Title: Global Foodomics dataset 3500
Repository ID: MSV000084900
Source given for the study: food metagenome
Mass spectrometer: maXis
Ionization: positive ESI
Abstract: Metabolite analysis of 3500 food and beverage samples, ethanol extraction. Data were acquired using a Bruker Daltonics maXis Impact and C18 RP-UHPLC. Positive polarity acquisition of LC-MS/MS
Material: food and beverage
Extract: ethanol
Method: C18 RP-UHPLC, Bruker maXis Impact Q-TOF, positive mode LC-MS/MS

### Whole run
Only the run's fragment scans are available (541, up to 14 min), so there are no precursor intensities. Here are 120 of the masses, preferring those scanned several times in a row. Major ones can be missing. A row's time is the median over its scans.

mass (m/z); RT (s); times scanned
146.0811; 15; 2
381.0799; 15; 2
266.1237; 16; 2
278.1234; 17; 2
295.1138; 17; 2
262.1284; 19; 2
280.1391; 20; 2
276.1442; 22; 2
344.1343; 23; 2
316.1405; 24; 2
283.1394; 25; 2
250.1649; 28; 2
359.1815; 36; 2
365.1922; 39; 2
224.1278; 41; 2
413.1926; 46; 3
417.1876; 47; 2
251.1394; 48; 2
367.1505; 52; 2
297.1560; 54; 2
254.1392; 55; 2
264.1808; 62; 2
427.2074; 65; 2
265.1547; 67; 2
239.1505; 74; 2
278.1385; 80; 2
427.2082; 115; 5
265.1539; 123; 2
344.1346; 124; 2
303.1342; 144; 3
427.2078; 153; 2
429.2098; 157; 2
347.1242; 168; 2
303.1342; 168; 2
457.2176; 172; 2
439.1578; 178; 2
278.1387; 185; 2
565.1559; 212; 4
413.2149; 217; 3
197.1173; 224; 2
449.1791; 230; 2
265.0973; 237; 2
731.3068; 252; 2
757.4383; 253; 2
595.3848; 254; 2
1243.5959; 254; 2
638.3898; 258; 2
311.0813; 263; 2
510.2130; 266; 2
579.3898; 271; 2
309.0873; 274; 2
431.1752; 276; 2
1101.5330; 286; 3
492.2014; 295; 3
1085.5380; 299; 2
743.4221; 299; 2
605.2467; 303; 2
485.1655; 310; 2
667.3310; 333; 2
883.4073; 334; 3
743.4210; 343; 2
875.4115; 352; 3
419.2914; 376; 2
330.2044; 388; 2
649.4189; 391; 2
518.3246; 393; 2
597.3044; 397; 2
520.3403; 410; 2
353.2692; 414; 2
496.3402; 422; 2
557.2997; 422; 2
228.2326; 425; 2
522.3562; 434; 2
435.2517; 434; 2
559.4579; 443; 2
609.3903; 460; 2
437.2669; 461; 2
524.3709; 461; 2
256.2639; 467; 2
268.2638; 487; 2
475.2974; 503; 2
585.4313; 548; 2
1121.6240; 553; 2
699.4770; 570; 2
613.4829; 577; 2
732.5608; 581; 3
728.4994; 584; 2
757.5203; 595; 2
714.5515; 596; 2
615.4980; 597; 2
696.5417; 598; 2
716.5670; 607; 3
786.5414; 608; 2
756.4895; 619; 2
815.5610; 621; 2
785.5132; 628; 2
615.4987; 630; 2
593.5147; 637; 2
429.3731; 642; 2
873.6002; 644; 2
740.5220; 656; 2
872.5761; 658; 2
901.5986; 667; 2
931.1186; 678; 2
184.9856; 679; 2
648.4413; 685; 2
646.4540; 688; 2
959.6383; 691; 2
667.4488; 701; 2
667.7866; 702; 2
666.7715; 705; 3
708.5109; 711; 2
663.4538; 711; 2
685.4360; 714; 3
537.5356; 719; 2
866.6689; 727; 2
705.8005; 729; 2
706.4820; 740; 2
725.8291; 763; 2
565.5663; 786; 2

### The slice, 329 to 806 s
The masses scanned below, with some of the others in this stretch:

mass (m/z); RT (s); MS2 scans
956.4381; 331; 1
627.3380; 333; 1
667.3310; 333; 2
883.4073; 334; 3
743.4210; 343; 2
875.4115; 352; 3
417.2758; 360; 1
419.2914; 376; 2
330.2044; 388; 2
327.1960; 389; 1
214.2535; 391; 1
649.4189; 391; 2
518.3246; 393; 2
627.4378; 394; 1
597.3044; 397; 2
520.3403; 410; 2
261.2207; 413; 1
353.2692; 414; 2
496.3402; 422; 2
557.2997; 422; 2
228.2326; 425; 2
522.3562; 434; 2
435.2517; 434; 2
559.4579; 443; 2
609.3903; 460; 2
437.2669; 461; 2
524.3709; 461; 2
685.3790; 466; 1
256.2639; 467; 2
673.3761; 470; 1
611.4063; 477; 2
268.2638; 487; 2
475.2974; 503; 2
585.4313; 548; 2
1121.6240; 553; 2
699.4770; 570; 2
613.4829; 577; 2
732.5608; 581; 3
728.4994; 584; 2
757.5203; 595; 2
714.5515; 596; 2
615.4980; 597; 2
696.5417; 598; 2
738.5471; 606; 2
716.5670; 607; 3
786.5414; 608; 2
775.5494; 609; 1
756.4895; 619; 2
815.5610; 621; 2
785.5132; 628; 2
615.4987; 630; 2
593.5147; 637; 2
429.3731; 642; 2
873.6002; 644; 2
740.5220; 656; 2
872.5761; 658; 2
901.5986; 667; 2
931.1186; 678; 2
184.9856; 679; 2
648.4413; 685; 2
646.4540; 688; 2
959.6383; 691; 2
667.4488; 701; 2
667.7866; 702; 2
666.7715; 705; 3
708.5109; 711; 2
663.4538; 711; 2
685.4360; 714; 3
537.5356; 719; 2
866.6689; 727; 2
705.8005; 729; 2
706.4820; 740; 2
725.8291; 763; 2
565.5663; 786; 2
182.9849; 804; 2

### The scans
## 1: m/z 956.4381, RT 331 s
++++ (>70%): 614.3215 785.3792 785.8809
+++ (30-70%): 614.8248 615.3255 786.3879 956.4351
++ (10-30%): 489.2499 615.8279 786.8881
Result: Unassigned.

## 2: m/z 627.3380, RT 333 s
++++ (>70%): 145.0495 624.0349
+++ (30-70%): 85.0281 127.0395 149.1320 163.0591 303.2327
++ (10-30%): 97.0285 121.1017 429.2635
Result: C32H51O12+; most likely C32H50O12 as [M+H]+. No structure assigned.
Possible structures for C32H50O12 [M+H]+ (probability): C=C1CC23CCC4C(C)(C(=O)OC5OC(COC6OC(CO)C(O)C(O)C6O)C(O)C(O)C5O)CCCC4(C)C2CCC1C3 (in silico): 9%; CC(C)c1cc2c(cc1OC1OC(CO)C(O)C(O)C1OC1OC(CO)C(O)C(O)C1O)C1(C)CCC(O)C(C)(C)C1CC2: 4%; something else: 87%
Peak formulas, by exact mass: 85.0281 = C4H5O2+; 97.0285 = C5H5O2+; 121.1017 = C9H13+; 127.0395 = C6H7O3+; 145.0495 = C6H9O4+; 149.1320 = C11H17+; 163.0591 = C6H11O5+; 303.2327 = C20H31O2+; 429.2635 = C26H37O5+

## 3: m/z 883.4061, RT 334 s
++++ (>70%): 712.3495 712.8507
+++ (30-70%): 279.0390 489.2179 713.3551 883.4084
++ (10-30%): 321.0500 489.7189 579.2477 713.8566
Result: Unknown.

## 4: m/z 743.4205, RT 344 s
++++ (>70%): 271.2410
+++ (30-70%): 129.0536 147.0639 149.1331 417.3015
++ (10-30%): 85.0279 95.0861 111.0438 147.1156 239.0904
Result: C38H63O14+; most likely C38H62O14 as [M+H]+. No structure assigned.
Peak formulas, by exact mass: 85.0279 = C4H5O2+; 95.0861 = C7H11+; 111.0438 = C6H7O2+; 129.0536 = C6H9O3+; 149.1331 = C11H17+; 239.0904 = C12H15O5+; 271.2410 = C20H31+; 417.3015 = C26H41O4+

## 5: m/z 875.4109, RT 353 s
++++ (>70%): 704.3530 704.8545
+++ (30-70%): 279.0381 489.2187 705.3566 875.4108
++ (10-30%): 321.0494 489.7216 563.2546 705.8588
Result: Unknown.

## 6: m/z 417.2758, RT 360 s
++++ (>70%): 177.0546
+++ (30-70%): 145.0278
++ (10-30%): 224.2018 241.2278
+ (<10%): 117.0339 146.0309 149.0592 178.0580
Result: C24H37N2O4+; most likely C24H36N2O4 as [M+H]+. No structure assigned.
Possible structures for C24H36N2O4 [M+H]+ (probability): C=CCCCCCCCC(=O)NCCCCNC(=O)C=Cc1ccc(O)c(OC)c1 (in silico): 20%; something else: 80%
Peak formulas, by exact mass: 117.0339 = C8H5O+; 145.0278 = C9H5O2+; 149.0592 = C9H9O2+; 177.0546 = C10H9O3+; 241.2278 = C14H29N2O+

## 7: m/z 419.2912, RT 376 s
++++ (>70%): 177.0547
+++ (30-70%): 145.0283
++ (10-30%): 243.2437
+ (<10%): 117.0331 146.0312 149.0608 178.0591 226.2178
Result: C24H39N2O4+; most likely C24H38N2O4 as [M+H]+. No structure assigned.
Peak formulas, by exact mass: 117.0331 = C8H5O+; 145.0283 = C9H5O2+; 177.0547 = C10H9O3+; 243.2437 = C14H31N2O+

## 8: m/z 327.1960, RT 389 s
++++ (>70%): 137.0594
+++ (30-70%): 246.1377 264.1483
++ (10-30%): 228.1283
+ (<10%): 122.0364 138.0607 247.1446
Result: C21H27O3+; most likely C21H26O3 as [M+H]+. No structure assigned.

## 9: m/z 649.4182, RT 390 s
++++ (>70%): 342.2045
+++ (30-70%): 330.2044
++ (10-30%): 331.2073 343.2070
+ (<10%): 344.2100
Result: C37H58N2NaO6+; most likely C37H58N2O6 as [M+Na]+. No structure assigned. This ion alone may not settle the call.
Peak formulas, by exact mass: 330.2044 = C18H29NNaO3+; 342.2045 = C19H29NNaO3+

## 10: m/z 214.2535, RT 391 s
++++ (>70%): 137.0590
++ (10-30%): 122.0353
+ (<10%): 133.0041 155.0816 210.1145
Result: Ion formula C14H32N+; adduct and structure open. Some main peaks are unassigned, so the spectrum may be mixed.

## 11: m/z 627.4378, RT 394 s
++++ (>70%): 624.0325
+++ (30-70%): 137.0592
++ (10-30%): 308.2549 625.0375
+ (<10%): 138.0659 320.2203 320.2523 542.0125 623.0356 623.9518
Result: Elutes with scan 9, and together they fit one molecule, C37H58N2O6, as [M+Na]+ there and [M+H]+ here. So this ion is probably C37H59N2O6+.

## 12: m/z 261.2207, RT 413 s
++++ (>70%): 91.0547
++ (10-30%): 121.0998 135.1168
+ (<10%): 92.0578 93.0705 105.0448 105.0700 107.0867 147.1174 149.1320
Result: Best ion formula, uncertain: C18H29O+. Possibly formed in the source.
Peak formulas, by exact mass: 91.0547 = C7H7+; 93.0705 = C7H9+; 105.0700 = C8H9+; 135.1168 = C10H15+; 147.1174 = C11H15+; 149.1320 = C11H17+

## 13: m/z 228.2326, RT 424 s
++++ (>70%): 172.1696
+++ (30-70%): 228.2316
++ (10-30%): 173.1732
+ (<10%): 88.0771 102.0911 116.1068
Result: Tentatively N-butyldecanamide, CCCCCCCCCC(=O)NCCCC or a related isomer (C14H29NO, [M+H]+). Likely class: Fatty Acyls.
Possible structures for C14H29NO [M+H]+ (probability): N-butyldecanamide, CCCCCCCCCC(=O)NCCCC: 23%; something else: 77%
Peak formulas, by exact mass: 102.0911 = C5H12NO+; 116.1068 = C6H14NO+; 172.1696 = C10H22NO+ loss of C4H8; 228.2316 = C14H30NO+ precursor

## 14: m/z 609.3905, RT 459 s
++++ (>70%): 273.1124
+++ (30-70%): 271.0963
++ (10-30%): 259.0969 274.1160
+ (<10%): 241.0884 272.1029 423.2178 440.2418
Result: Tentatively COc1cc(CNC(=O)CCCCC=CC(C)C)cc(-c2cc(CNC(=O)CCCCC=CC(C)C)cc(OC)c2O)c1O (C36H52N2O6, [M+H]+).
Possible structures for C36H52N2O6 [M+H]+ (probability): COc1cc(CNC(=O)CCCCC=CC(C)C)cc(-c2cc(CNC(=O)CCCCC=CC(C)C)cc(OC)c2O)c1O: 54%; COc1c(O)ccc(CNC(=O)CCCCC=CC(C)C)c1-c1c(CNC(=O)CCCCC=CC(C)C)ccc(O)c1OC: 6%; COc1cc(CNC(=O)CCCCC=CC(C)C)cc(-c2c(CNC(=O)CCCCC=CC(C)C)ccc(O)c2OC)c1O: 6%; COc1cc(CNC(=O)CCCCC=CC(C)C)ccc1Oc1cc(CNC(=O)CCCCC=CC(C)C)cc(OC)c1O: 5%; something else: 29%
Peak formulas, by exact mass: 259.0969 = C15H15O4+; 271.0963 = C16H15O4+; 273.1124 = C16H17O4+

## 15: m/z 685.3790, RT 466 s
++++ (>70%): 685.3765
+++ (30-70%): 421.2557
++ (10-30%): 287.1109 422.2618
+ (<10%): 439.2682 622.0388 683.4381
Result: Best ion formula, uncertain: C33H58NaO13+.
Peak formulas, by exact mass: 287.1109 = C11H20NaO7+; 421.2557 = C22H38NaO6+; 685.3765 = C33H58NaO13+ precursor

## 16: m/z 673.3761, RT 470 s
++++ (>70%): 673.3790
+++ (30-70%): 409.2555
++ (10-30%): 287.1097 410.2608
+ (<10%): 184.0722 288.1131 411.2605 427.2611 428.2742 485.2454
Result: C32H58NaO13+; most likely C32H58O13 as [M+Na]+. No structure assigned.
Peak formulas, by exact mass: 287.1097 = C11H20NaO7+; 409.2555 = C21H38NaO6+; 673.3790 = C32H58NaO13+ precursor

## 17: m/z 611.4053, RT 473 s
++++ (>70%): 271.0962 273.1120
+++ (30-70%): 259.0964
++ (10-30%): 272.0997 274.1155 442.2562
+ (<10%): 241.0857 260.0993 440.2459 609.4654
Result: [M+H]+ of C36H54N2O6, probably 6'',7''-dihydro-5',5'''-dicapsaicin, COc1cc(CNC(=O)CCCCC=CC(C)C)cc(-c2cc(CNC(=O)CCCCCCC(C)C)cc(OC)c2O)c1O.
Possible structures for C36H54N2O6 [M+H]+ (probability): 6'',7''-dihydro-5',5'''-dicapsaicin, COc1cc(CNC(=O)CCCCC=CC(C)C)cc(-c2cc(CNC(=O)CCCCCCC(C)C)cc(OC)c2O)c1O: 71%; something else: 29%
Peak formulas, by exact mass: 241.0857 = C15H13O3+; 259.0964 = C15H15O4+; 271.0962 = C16H15O4+; 273.1120 = C16H17O4+

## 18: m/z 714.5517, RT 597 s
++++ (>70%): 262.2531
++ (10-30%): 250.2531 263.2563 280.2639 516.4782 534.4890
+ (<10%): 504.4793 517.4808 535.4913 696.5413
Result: A weak lead: HexCer 34:2;O3, C40H75NO9, [M+H]+.
Peak formulas, by exact mass: 250.2531 = C17H32N+; 262.2531 = C18H32N+; 280.2639 = C18H34NO+; 504.4793 = C33H62NO2+; 516.4782 = C34H62NO2+; 534.4890 = C34H64NO3+; 696.5413 = C40H74NO8+ loss of H2O

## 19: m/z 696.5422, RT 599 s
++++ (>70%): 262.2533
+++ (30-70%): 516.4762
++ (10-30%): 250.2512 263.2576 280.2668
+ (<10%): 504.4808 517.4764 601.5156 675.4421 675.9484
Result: Comes out with scan 18, and together they fit one molecule, C40H75NO9, as [M+H]+ there and [M+H-H2O]+ here. Without that clue: A weak lead: HexCer 34:3;O2, C40H73NO8, [M+H]+. A better scan would help confirm this.
Peak formulas, by exact mass: 262.2533 = C18H32N+; 516.4762 = C34H62NO2+; 517.4764 = C38H61+

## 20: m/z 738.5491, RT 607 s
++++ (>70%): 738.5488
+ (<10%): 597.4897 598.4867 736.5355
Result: Best ion formula, uncertain: C40H77NNaO9+. This ion alone may not settle the call.

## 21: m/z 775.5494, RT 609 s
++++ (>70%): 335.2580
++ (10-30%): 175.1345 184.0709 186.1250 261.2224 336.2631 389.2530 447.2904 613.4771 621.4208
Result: No confident match or formula.

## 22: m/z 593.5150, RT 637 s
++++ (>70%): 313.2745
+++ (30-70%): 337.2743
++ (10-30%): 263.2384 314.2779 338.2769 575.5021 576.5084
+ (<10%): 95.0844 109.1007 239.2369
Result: Best ion formula, uncertain: C37H69O5+.
Peak formulas, by exact mass: 109.1007 = C8H13+; 239.2369 = C16H31O+; 313.2745 = C19H37O3+; 337.2743 = C21H37O3+; 575.5021 = C37H67O4+ loss of H2O

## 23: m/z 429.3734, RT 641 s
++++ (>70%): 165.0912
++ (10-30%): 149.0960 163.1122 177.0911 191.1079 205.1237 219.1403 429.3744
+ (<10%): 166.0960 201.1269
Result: Ion formula C29H49O2+; adduct and structure open. A better scan would help confirm this.
Peak formulas, by exact mass: 149.0960 = C10H13O+; 163.1122 = C11H15O+; 165.0912 = C10H13O2+; 177.0911 = C11H13O2+; 201.1269 = C14H17O+; 429.3744 = C29H49O2+ precursor

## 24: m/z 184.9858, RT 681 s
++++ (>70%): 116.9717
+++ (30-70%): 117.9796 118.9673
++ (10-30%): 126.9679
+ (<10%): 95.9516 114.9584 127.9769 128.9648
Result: Likely inorganic or metal-containing ion.

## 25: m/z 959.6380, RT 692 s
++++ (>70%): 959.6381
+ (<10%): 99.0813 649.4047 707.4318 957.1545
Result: Best ion formula, uncertain: C60H88NaO8+.
Peak formulas, by exact mass: 99.0813 = C6H11O+; 649.4047 = C38H58NaO7+; 707.4318 = C46H59O6+; 959.6381 = C60H88NaO8+ precursor

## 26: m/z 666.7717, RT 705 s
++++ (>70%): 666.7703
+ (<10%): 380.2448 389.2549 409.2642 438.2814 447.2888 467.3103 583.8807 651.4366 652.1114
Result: Likely inorganic or metal-containing ion. A better scan would help confirm this.

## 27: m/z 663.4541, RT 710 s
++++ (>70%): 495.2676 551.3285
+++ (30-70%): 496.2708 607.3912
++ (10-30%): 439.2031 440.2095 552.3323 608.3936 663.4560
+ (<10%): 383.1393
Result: C42H63O4P, seen as [M+H]+. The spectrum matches Tris(2,4-di-tert-butylphenyl)phosphate, CC(C)(C)c1ccc(OP(=O)(Oc2ccc(C(C)(C)C)cc2C(C)(C)C)Oc2ccc(C(C)(C)C)cc2C(C)(C)C)c(C(C)(C)C)c1 (MSI level 2).
Peak formulas, by exact mass: 383.1393 = C22H24O4P+; 439.2031 = C26H32O4P+; 440.2095 = C26H33O4P+•; 495.2676 = C30H40O4P+; 551.3285 = C34H48O4P+; 607.3912 = C38H56O4P+ loss of C4H8; 663.4560 = C42H64O4P+ precursor

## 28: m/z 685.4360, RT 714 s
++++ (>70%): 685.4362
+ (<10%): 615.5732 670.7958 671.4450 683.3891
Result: Comes out with scan 27, and together they fit one molecule, C42H63O4P, as [M+H]+ there and [M+Na]+ here. That would make the ion C42H63NaO4P+.

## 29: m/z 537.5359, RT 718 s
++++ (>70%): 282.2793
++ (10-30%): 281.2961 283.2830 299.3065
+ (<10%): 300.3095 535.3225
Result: Tentatively N-[2-(hexadecanoylamino)ethyl]hexadecanamide, CCCCCCCCCCCCCCCC(=O)NCCNC(=O)CCCCCCCCCCCCCCC or a related isomer (C34H68N2O2, [M+H]+).
Peak formulas, by exact mass: 281.2961 = C18H37N2+; 282.2793 = C18H36NO+; 299.3065 = C18H39N2O+

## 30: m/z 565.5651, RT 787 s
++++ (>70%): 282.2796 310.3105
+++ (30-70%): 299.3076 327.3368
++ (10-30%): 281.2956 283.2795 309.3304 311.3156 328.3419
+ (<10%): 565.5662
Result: [M+H]+ of C36H72N2O2; probably N-[2-(hexadecanoylamino)ethyl]octadecanamide, CCCCCCCCCCCCCCCCCC(=O)NCCNC(=O)CCCCCCCCCCCCCCC or a near isomer. Likely class: Fatty Acyls. A better scan would help confirm this.
Peak formulas, by exact mass: 281.2956 = C18H37N2+; 282.2796 = C18H36NO+; 310.3105 = C20H40NO+; 327.3368 = C20H43N2O+; 565.5662 = C36H73N2O2+ precursor

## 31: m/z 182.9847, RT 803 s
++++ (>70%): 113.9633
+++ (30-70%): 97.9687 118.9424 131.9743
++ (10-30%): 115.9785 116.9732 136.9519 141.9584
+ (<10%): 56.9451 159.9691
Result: Likely inorganic or metal-containing ion.

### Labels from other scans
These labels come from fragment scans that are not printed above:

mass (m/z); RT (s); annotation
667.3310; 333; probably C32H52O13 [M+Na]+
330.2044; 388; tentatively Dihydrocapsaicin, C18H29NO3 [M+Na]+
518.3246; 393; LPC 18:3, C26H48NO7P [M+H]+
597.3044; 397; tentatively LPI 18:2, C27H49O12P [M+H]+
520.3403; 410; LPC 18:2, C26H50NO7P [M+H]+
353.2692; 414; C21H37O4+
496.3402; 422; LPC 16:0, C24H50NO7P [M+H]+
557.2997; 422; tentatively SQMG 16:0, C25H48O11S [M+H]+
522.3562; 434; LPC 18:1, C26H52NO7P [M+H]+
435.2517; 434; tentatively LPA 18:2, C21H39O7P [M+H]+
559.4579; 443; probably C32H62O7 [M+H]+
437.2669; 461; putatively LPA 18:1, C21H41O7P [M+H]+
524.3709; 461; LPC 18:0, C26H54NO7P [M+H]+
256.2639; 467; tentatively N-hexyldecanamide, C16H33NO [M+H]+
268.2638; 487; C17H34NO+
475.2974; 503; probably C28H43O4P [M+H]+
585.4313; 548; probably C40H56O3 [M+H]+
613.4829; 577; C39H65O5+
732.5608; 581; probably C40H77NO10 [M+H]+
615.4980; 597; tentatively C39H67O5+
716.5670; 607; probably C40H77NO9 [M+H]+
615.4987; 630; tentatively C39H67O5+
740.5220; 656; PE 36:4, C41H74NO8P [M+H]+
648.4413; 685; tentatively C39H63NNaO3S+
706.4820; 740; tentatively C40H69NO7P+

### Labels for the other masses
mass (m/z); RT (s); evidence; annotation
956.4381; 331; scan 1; unknown
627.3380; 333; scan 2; probably C32H50O12 [M+H]+
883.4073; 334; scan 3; unknown
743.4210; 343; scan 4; probably C38H62O14 [M+H]+
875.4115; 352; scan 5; unknown
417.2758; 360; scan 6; probably C24H36N2O4 [M+H]+
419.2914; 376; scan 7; probably C24H38N2O4 [M+H]+
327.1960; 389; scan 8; probably C21H26O3 [M+H]+
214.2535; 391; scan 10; probably C14H32N+ (the spectrum may be mixed)
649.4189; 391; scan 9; probably C37H58N2O6 [M+Na]+
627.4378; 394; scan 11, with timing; probably [M+H]+ of the molecule that gives 649.4189 (C37H58N2O6)
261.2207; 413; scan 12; tentatively C18H29O+
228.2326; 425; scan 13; tentatively N-butyldecanamide or an isomer, C14H29NO [M+H]+
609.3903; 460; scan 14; tentatively COc1cc(CNC(=O)CCCCC=CC(C)C)cc(-c2cc(CNC(=O)CCCCC=CC(C)C)cc(OC)c2O)c1O, C36H52N2O6 [M+H]+
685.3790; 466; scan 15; tentatively C33H58NaO13+
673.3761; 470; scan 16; probably C32H58O13 [M+Na]+
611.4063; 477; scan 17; likely 6'',7''-dihydro-5',5'''-dicapsaicin, C36H54N2O6 [M+H]+
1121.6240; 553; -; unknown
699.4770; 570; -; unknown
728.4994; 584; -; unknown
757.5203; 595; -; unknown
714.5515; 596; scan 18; tentatively HexCer 34:2;O3, C40H75NO9 [M+H]+
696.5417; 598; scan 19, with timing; tentatively HexCer 34:3;O2, C40H73NO8 [M+H]+, though it may just be [M+H-H2O]+ of the molecule that gives 714.5515 (tentatively HexCer 34:2;O3)
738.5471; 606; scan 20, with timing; probably [M+Na]+ of the molecule that gives 716.5670 (C40H77NO9)
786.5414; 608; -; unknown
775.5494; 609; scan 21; unknown
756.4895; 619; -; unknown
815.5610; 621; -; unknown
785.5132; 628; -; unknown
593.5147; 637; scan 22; tentatively C37H69O5+
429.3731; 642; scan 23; probably C29H49O2+
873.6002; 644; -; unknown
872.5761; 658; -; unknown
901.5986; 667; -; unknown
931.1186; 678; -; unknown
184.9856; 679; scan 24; probably an inorganic or metal-containing ion
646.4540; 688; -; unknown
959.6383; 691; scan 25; tentatively C60H88NaO8+
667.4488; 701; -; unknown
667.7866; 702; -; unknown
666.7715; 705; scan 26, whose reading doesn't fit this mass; unknown
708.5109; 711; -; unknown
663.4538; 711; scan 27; putatively Tris(2,4-di-tert-butylphenyl)phosphate, C42H63O4P [M+H]+, usually a lab contaminant
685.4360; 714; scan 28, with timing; probably [M+Na]+ of the molecule that gives 663.4538 (putatively Tris(2,4-di-tert-butylphenyl)phosphate), usually a lab contaminant
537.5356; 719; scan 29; tentatively N-[2-(hexadecanoylamino)ethyl]hexadecanamide or an isomer, C34H68N2O2 [M+H]+, usually a lab contaminant
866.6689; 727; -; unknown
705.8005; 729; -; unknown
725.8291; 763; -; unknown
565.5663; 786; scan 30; likely N-[2-(hexadecanoylamino)ethyl]octadecanamide or an isomer, C36H72N2O2 [M+H]+, usually a lab contaminant
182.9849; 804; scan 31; probably an inorganic or metal-containing ion

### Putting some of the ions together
- At 391 s, 2 masses probably come from one molecule, C37H58N2O6: 649.4189 [M+Na]+ and 627.4378 [M+H]+.
- At 607 s, 2 masses probably come from one molecule, C40H77NO9: 716.5670 [M+H]+ and 738.5471 [M+Na]+.
- At 711 s, 2 masses probably come from one molecule, putatively Tris(2,4-di-tert-butylphenyl)phosphate (C42H63O4P), usually a lab contaminant: 663.4538 [M+H]+ and 685.4360 [M+Na]+.